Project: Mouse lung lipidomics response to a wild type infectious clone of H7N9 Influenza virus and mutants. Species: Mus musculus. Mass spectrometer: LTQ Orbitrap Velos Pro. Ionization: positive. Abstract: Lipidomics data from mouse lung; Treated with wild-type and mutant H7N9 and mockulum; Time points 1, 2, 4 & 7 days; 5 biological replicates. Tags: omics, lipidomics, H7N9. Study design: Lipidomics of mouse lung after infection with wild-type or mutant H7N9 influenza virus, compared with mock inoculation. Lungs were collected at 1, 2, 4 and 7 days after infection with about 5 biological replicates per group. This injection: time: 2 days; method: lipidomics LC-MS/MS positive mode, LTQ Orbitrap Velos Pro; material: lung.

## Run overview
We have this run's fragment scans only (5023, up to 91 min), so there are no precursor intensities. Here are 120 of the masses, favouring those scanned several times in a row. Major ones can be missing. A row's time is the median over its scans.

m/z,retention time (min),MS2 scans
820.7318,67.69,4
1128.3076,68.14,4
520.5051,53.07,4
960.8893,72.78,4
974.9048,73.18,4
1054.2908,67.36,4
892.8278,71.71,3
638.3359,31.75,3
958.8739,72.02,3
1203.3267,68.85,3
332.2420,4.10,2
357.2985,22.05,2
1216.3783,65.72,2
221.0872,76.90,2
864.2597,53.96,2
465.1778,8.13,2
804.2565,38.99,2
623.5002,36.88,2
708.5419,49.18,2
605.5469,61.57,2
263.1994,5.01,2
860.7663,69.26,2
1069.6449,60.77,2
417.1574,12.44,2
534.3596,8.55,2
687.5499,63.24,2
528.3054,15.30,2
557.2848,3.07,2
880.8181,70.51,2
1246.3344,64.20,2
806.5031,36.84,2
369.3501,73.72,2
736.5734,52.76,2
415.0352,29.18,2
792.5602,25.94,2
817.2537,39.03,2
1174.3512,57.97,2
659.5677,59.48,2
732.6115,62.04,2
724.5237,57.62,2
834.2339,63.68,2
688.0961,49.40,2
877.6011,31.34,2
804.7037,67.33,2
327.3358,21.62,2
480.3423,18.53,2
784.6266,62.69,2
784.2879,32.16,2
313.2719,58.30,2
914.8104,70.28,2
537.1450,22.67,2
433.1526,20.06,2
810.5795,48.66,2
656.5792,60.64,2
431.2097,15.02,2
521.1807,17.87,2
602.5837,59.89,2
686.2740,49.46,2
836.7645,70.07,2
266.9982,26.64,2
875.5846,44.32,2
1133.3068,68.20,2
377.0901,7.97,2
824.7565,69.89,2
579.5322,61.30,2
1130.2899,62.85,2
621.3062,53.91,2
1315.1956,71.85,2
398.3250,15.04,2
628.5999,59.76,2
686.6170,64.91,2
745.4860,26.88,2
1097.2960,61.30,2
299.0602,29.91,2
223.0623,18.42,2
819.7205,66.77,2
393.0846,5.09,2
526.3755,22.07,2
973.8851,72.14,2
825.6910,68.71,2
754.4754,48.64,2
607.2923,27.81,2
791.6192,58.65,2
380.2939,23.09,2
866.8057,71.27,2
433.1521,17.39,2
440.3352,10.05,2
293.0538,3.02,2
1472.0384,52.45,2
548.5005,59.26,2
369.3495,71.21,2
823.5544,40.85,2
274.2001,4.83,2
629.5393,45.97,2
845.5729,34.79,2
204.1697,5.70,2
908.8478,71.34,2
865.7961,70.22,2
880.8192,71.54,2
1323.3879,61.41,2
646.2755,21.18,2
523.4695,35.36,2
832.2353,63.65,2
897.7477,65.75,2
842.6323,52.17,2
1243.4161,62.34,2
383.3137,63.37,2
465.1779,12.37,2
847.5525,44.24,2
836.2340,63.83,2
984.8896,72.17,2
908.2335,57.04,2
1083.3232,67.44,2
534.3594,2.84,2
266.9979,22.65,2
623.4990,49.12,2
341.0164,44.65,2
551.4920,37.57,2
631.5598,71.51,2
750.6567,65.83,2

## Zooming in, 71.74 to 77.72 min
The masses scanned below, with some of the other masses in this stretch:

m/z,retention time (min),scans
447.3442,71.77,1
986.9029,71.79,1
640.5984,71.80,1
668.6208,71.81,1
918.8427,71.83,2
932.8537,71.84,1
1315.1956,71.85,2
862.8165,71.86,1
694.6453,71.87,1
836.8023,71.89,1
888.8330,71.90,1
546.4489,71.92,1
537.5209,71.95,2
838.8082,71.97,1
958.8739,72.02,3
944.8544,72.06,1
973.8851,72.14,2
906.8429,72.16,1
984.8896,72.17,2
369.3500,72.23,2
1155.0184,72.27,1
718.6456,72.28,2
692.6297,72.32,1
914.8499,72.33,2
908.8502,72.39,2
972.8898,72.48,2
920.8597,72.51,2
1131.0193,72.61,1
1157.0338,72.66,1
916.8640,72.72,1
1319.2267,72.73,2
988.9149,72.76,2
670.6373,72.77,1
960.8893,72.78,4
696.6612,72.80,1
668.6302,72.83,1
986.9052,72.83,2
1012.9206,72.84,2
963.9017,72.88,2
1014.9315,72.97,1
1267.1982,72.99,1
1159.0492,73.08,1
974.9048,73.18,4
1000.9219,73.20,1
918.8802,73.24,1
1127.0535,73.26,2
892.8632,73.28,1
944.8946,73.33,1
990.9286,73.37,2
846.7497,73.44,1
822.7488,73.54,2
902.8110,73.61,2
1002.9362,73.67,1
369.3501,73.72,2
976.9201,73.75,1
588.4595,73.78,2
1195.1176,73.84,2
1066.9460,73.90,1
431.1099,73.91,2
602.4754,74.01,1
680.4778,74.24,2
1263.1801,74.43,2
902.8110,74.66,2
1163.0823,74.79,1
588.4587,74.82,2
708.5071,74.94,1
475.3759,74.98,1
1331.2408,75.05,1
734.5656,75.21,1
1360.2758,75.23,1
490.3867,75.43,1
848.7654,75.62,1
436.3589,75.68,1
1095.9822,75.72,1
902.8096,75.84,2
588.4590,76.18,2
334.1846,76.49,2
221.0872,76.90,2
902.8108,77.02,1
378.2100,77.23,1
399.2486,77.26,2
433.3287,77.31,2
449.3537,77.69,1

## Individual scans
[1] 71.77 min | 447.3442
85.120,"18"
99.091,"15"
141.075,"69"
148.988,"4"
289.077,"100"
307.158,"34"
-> Tentative composition C28H47O4+. This scan alone may not settle the call. Much of the strong signal is not assigned to this ion.

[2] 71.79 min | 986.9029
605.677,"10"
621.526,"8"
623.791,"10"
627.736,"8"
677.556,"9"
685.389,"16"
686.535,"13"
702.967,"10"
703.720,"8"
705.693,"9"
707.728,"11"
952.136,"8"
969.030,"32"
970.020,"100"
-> Tentative composition C63H120NO6+.

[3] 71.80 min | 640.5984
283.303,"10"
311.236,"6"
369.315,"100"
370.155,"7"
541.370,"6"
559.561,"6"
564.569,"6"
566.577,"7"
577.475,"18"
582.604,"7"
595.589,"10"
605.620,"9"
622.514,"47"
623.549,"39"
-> Tentative composition C43H78NO2+.

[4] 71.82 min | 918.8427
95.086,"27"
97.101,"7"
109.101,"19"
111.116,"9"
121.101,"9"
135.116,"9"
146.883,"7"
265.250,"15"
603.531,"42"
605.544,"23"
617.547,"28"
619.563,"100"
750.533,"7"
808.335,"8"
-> Level 3: TG 55:2 | C58H108O6 | [M+NH4]+.
Fragment ions:
m/z 95.086 C7H11+
m/z 97.101 C7H13+
m/z 109.101 C8H13+
m/z 111.116 C8H15+
m/z 121.101 C9H13+
m/z 135.116 C10H15+
m/z 603.531 C39H71O4+
m/z 617.547 C40H73O4+
m/z 619.563 C40H75O4+

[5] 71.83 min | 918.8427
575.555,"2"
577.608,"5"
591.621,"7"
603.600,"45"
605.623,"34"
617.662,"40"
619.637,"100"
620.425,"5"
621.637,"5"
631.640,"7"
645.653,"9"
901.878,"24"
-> Tentative composition C58H112NO6+.
Fragment ions:
m/z 605.623 C41H81O2+
m/z 619.637 C42H83O2+
m/z 645.653 C44H85O2+

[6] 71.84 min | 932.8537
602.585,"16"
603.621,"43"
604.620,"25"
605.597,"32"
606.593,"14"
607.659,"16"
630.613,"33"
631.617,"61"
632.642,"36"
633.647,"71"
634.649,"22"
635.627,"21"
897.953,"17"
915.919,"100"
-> Tentative composition C59H114NO6+. This scan alone may not settle the call.

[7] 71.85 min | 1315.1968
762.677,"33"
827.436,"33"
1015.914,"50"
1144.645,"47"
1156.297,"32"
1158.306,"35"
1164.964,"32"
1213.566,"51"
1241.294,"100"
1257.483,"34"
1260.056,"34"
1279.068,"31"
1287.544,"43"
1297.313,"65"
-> Tentative composition C90H156NO4+. This ion alone may not settle the call.

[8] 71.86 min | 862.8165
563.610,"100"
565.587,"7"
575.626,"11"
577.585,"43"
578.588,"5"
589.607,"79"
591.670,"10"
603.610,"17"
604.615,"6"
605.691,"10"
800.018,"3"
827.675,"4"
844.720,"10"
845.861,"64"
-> Tentative composition C55H108NO5+.

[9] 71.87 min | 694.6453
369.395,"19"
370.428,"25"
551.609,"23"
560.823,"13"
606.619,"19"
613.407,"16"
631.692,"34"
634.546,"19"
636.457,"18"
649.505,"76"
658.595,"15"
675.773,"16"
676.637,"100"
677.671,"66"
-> Tentative composition C47H84NO2+.

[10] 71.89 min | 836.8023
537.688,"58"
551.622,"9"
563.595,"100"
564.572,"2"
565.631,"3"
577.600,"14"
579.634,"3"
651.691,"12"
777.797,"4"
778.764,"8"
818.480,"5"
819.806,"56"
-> Tentative composition C53H106NO5+.

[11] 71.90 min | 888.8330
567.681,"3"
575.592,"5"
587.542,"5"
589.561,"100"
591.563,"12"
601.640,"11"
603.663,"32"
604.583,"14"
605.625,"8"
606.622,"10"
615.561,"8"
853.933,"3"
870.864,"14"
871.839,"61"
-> Tentative composition C57H110NO5+.

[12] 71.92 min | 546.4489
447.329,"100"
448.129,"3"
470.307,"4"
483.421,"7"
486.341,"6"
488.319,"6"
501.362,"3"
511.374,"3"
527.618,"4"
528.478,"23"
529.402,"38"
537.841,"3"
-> Tentative composition C34H60NO4+. This scan alone may not settle the call. Much of the strong signal is not assigned to this ion.

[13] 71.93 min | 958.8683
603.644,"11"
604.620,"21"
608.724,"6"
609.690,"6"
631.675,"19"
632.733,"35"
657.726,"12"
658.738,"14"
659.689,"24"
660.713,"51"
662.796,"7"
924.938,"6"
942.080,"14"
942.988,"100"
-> Tentative composition C61H114NO6+. What was isolated is the M+2 isotope of that ion.

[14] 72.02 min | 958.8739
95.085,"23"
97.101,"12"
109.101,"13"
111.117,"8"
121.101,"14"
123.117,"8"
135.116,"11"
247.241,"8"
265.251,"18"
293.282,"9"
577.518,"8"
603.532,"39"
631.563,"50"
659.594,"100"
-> Lipid: TG 58:3 (C61H112O6, [M+NH4]+).
Fragment ions:
m/z 95.085 C7H11+
m/z 97.101 C7H13+
m/z 109.101 C8H13+
m/z 111.117 C8H15+
m/z 121.101 C9H13+
m/z 123.117 C9H15+
m/z 135.116 C10H15+
m/z 247.241 C18H31+
m/z 265.251 C18H33O+
m/z 293.282 C20H37O+
m/z 577.518 C37H69O4+
m/z 603.532 C39H71O4+
m/z 631.563 C41H75O4+
m/z 659.594 C43H79O4+

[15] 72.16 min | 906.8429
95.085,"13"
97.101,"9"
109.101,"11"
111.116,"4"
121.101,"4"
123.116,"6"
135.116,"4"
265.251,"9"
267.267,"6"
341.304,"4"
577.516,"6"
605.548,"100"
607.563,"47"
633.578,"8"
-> triacylglycerol; TG 54:1; C57H108O6; [M+NH4]+.
Fragment ions:
m/z 95.085 C7H11+
m/z 97.101 C7H13+
m/z 109.101 C8H13+
m/z 111.116 C8H15+
m/z 121.101 C9H13+
m/z 123.116 C9H15+
m/z 135.116 C10H15+
m/z 265.251 C18H33O+
m/z 267.267 C18H35O+
m/z 577.516 C37H69O4+
m/z 605.548 C39H73O4+
m/z 607.563 C39H75O4+
m/z 633.578 C41H77O4+

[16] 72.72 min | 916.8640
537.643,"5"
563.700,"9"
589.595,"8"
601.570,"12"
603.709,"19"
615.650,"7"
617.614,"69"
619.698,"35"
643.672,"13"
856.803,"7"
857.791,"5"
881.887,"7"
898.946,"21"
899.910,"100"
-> Tentative composition C59H114NO5+.

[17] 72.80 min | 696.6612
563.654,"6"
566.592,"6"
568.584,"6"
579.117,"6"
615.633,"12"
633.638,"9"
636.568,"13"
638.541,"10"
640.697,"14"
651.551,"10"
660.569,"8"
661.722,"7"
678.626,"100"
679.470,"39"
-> Tentative composition C47H86NO2+. Confidence 0.77.
Ranked candidates for C47H82O2 [M+NH4]+:
CCCCCCCCCCCCCCCCCCC(=O)OC1CCC2(C)C(=CCC3C2CCC2(C)C(C(C)C=CC(C)C(C)C)CCC32)C1 (0.19)
C=C(CCC(C)C1CCC2C3CC=C4CC(OC(=O)CCCCCCCCCCCCCCCCCC)CCC4(C)C3CCC12C)C(C)C (0.07)
Sitostanyl-18:2, CCCCCC=CCC=CCCCCCCCC(=O)OC1CCC2(C)C(CCC3C2CCC2(C)C(C(C)CCC(CC)C(C)C)CCC32)C1 (0.06)
CCCCCCCCCC=CCCCCCCCC(=O)OC1CCC2(C)C(=CCC3C2CCC2(C)C(C(C)CCC(C)C(C)C)CCC32)C1 (0.04)
Stigmasterol 3-stearate, CCCCCCCCCCCCCCCCCC(=O)OC1CCC2(C)C(=CCC3C2CCC2(C)C(C(C)C=CC(CC)C(C)C)CCC32)C1 (0.03)
not listed (0.61)
Fragment ions:
m/z 678.626 C47H82O2+•

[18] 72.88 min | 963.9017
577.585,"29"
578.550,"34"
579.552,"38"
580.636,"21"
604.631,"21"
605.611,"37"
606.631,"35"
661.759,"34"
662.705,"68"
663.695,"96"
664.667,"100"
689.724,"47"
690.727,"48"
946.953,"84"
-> Tentative composition C60H119N2O6+. This ion alone may not settle the call. Confidence 0.62.
Fragment ions:
m/z 578.550 C37H72NO3+
m/z 580.636 C39H82NO+
m/z 661.759 C47H97+
m/z 689.724 C46H93N2O+

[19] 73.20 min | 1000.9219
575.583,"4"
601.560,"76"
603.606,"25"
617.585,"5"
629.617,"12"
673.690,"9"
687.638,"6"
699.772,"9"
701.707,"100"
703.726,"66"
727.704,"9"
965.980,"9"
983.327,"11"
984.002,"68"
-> Tentative composition C64H122NO6+.

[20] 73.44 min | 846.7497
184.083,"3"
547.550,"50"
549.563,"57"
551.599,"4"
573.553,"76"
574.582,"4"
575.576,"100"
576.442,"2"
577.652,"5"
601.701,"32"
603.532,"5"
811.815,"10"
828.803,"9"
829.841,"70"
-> Tentative composition C53H100NO6+.

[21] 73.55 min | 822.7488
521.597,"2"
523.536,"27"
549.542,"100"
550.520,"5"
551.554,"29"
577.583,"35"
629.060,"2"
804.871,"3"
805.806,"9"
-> Ion formula C51H100NO6+; adduct and structure open. This scan alone may not settle the call.

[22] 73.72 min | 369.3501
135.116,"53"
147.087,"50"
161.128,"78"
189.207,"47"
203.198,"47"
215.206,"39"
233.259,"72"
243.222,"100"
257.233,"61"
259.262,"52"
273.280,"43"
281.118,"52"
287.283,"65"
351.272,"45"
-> Ion formula C27H45+; adduct and structure open. This scan alone may not settle the call. Much of the strong signal is not assigned to this ion.

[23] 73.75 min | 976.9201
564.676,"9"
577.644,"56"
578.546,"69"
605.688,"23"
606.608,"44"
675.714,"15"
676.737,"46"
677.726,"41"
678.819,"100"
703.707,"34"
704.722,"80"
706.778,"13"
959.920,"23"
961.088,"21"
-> Tentative composition C62H122NO6+.

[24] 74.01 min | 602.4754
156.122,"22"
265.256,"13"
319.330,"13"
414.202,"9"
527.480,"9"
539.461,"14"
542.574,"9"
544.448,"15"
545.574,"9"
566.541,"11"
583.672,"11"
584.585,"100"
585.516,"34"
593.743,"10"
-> Tentative composition C37H64NO5+. This scan alone may not settle the call.

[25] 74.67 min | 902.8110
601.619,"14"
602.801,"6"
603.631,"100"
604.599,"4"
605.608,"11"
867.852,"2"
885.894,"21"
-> Tentative composition C57H108NO6+. Confidence 0.57.

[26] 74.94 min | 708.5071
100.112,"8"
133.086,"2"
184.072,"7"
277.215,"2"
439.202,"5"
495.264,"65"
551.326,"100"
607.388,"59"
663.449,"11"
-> Neutral losses: C2H7N to 663.449. Low-mass fragments fit 100.112 C6H14N+. Ranked ion formulas (unconfirmed): C44H71NO4P+, score 0.12.

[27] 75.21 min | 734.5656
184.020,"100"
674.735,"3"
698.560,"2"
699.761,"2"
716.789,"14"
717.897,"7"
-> Tentative composition C51H76NS+. Confidence 0.62.
Fragment ions:
m/z 184.020 C11H6NS+

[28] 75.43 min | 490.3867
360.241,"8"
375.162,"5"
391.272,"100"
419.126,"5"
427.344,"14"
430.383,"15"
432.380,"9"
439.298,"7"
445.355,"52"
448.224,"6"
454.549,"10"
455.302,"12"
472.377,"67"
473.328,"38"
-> Ion formula C30H52NO4+; adduct and structure open. Confidence 0.92.
Fragment ions:
m/z 391.272 C23H37NO4+•
m/z 427.344 C28H45NO2+•
m/z 432.380 C28H50NO2+
m/z 445.355 C28H47NO3+•
m/z 472.377 C30H50NO3+

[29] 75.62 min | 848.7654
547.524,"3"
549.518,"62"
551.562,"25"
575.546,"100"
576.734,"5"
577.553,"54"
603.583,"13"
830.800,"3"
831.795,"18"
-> Ion formula C53H102NO6+; adduct and structure open. This scan alone may not settle the call.

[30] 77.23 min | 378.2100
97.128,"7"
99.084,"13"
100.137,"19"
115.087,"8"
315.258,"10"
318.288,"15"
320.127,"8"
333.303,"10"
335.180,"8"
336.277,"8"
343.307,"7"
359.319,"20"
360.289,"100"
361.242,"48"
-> Low-mass fragments fit 115.087 C5H11N2O+.

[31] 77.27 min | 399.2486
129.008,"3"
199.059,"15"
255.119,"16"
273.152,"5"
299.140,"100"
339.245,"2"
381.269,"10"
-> Ion formula C18H40O7P+; adduct and structure open. This scan alone may not settle the call. Much of the strong signal is not assigned to this ion.

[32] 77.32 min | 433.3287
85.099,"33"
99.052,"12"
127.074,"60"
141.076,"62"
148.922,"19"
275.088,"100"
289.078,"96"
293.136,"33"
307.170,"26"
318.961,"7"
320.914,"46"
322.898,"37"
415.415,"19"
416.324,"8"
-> Tentative composition C27H45O4+. Much of the strong signal is not assigned to this ion.

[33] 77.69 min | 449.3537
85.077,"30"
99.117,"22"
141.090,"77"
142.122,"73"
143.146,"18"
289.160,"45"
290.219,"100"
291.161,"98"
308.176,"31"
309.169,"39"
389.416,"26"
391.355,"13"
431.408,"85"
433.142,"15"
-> Low-mass fragments fit 142.122 C8H16NO+.

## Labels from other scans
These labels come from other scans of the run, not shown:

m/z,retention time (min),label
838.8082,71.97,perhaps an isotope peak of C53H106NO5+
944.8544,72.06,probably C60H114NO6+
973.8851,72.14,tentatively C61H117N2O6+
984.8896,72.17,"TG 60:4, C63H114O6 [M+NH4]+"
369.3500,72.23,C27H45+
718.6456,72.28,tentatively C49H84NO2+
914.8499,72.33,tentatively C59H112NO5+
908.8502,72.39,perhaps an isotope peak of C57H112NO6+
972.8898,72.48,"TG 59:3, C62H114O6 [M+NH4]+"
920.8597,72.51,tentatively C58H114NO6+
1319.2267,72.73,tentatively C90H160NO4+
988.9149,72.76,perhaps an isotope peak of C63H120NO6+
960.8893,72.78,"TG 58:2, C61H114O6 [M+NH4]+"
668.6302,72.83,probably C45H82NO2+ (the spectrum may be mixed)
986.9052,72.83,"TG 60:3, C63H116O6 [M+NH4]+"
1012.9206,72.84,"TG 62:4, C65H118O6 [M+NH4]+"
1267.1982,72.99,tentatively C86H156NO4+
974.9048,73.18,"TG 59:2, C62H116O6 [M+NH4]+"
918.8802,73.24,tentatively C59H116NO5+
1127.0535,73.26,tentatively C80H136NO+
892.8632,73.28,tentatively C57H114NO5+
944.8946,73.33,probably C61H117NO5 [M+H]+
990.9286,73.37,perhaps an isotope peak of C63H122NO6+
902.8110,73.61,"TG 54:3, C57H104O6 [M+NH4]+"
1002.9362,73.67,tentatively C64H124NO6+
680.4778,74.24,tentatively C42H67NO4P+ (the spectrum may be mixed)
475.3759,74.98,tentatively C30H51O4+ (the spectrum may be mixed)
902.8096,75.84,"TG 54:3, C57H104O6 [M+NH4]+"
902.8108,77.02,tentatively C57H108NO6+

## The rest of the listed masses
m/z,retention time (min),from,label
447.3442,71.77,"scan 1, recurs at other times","tentatively C28H47O4+ (the spectrum may be mixed) (perhaps background, or a peak's tail)"
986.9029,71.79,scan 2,tentatively C63H120NO6+
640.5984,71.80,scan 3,tentatively C43H78NO2+
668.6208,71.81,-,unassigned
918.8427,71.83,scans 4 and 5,"TG 55:2, C58H108O6 [M+NH4]+"
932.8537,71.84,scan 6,tentatively C59H114NO6+
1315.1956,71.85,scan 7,tentatively C90H156NO4+
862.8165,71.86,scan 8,tentatively C55H108NO5+
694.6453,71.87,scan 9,tentatively C47H84NO2+
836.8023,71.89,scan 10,tentatively C53H106NO5+
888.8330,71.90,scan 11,tentatively C57H110NO5+
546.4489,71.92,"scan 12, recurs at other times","tentatively C34H60NO4+ (the spectrum may be mixed) (perhaps background, or a peak's tail)"
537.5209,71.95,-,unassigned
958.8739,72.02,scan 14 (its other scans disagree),"TG 58:3, C61H112O6 [M+NH4]+"
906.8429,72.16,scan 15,"TG 54:1, C57H108O6 [M+NH4]+"
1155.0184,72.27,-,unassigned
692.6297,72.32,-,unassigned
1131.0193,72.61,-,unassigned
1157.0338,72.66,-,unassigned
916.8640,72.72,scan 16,tentatively C59H114NO5+
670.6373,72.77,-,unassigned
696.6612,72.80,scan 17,tentatively C47H86NO2+
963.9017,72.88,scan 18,tentatively C60H119N2O6+
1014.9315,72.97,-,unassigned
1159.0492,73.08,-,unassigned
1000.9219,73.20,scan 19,tentatively C64H122NO6+
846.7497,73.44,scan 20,tentatively C53H100NO6+
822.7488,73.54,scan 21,probably C51H100NO6+
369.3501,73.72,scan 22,probably C27H45+ (the spectrum may be mixed)
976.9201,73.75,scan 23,tentatively C62H122NO6+
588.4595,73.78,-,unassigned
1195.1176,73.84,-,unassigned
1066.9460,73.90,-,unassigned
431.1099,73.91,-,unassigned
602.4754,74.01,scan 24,tentatively C37H64NO5+
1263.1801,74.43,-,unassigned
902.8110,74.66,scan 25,tentatively C57H108NO6+
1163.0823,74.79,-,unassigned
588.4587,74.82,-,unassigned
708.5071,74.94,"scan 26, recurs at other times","unassigned (perhaps background, or a peak's tail)"
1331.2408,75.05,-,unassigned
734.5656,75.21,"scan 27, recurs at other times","tentatively C51H76NS+ (perhaps background, or a peak's tail)"
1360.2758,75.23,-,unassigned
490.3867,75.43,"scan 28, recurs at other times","C30H52NO4+ (perhaps background, or a peak's tail)"
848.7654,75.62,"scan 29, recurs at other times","probably C53H102NO6+ (perhaps background, or a peak's tail)"
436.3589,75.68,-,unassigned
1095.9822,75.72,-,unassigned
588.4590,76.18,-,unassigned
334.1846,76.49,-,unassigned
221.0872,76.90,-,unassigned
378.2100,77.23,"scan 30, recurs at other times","unassigned (perhaps background, or a peak's tail)"
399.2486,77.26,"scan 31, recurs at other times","probably C18H40O7P+ (the spectrum may be mixed) (perhaps background, or a peak's tail)"
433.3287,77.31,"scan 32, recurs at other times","tentatively C27H45O4+ (the spectrum may be mixed) (perhaps background, or a peak's tail)"
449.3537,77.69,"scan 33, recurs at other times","unassigned (perhaps background, or a peak's tail)"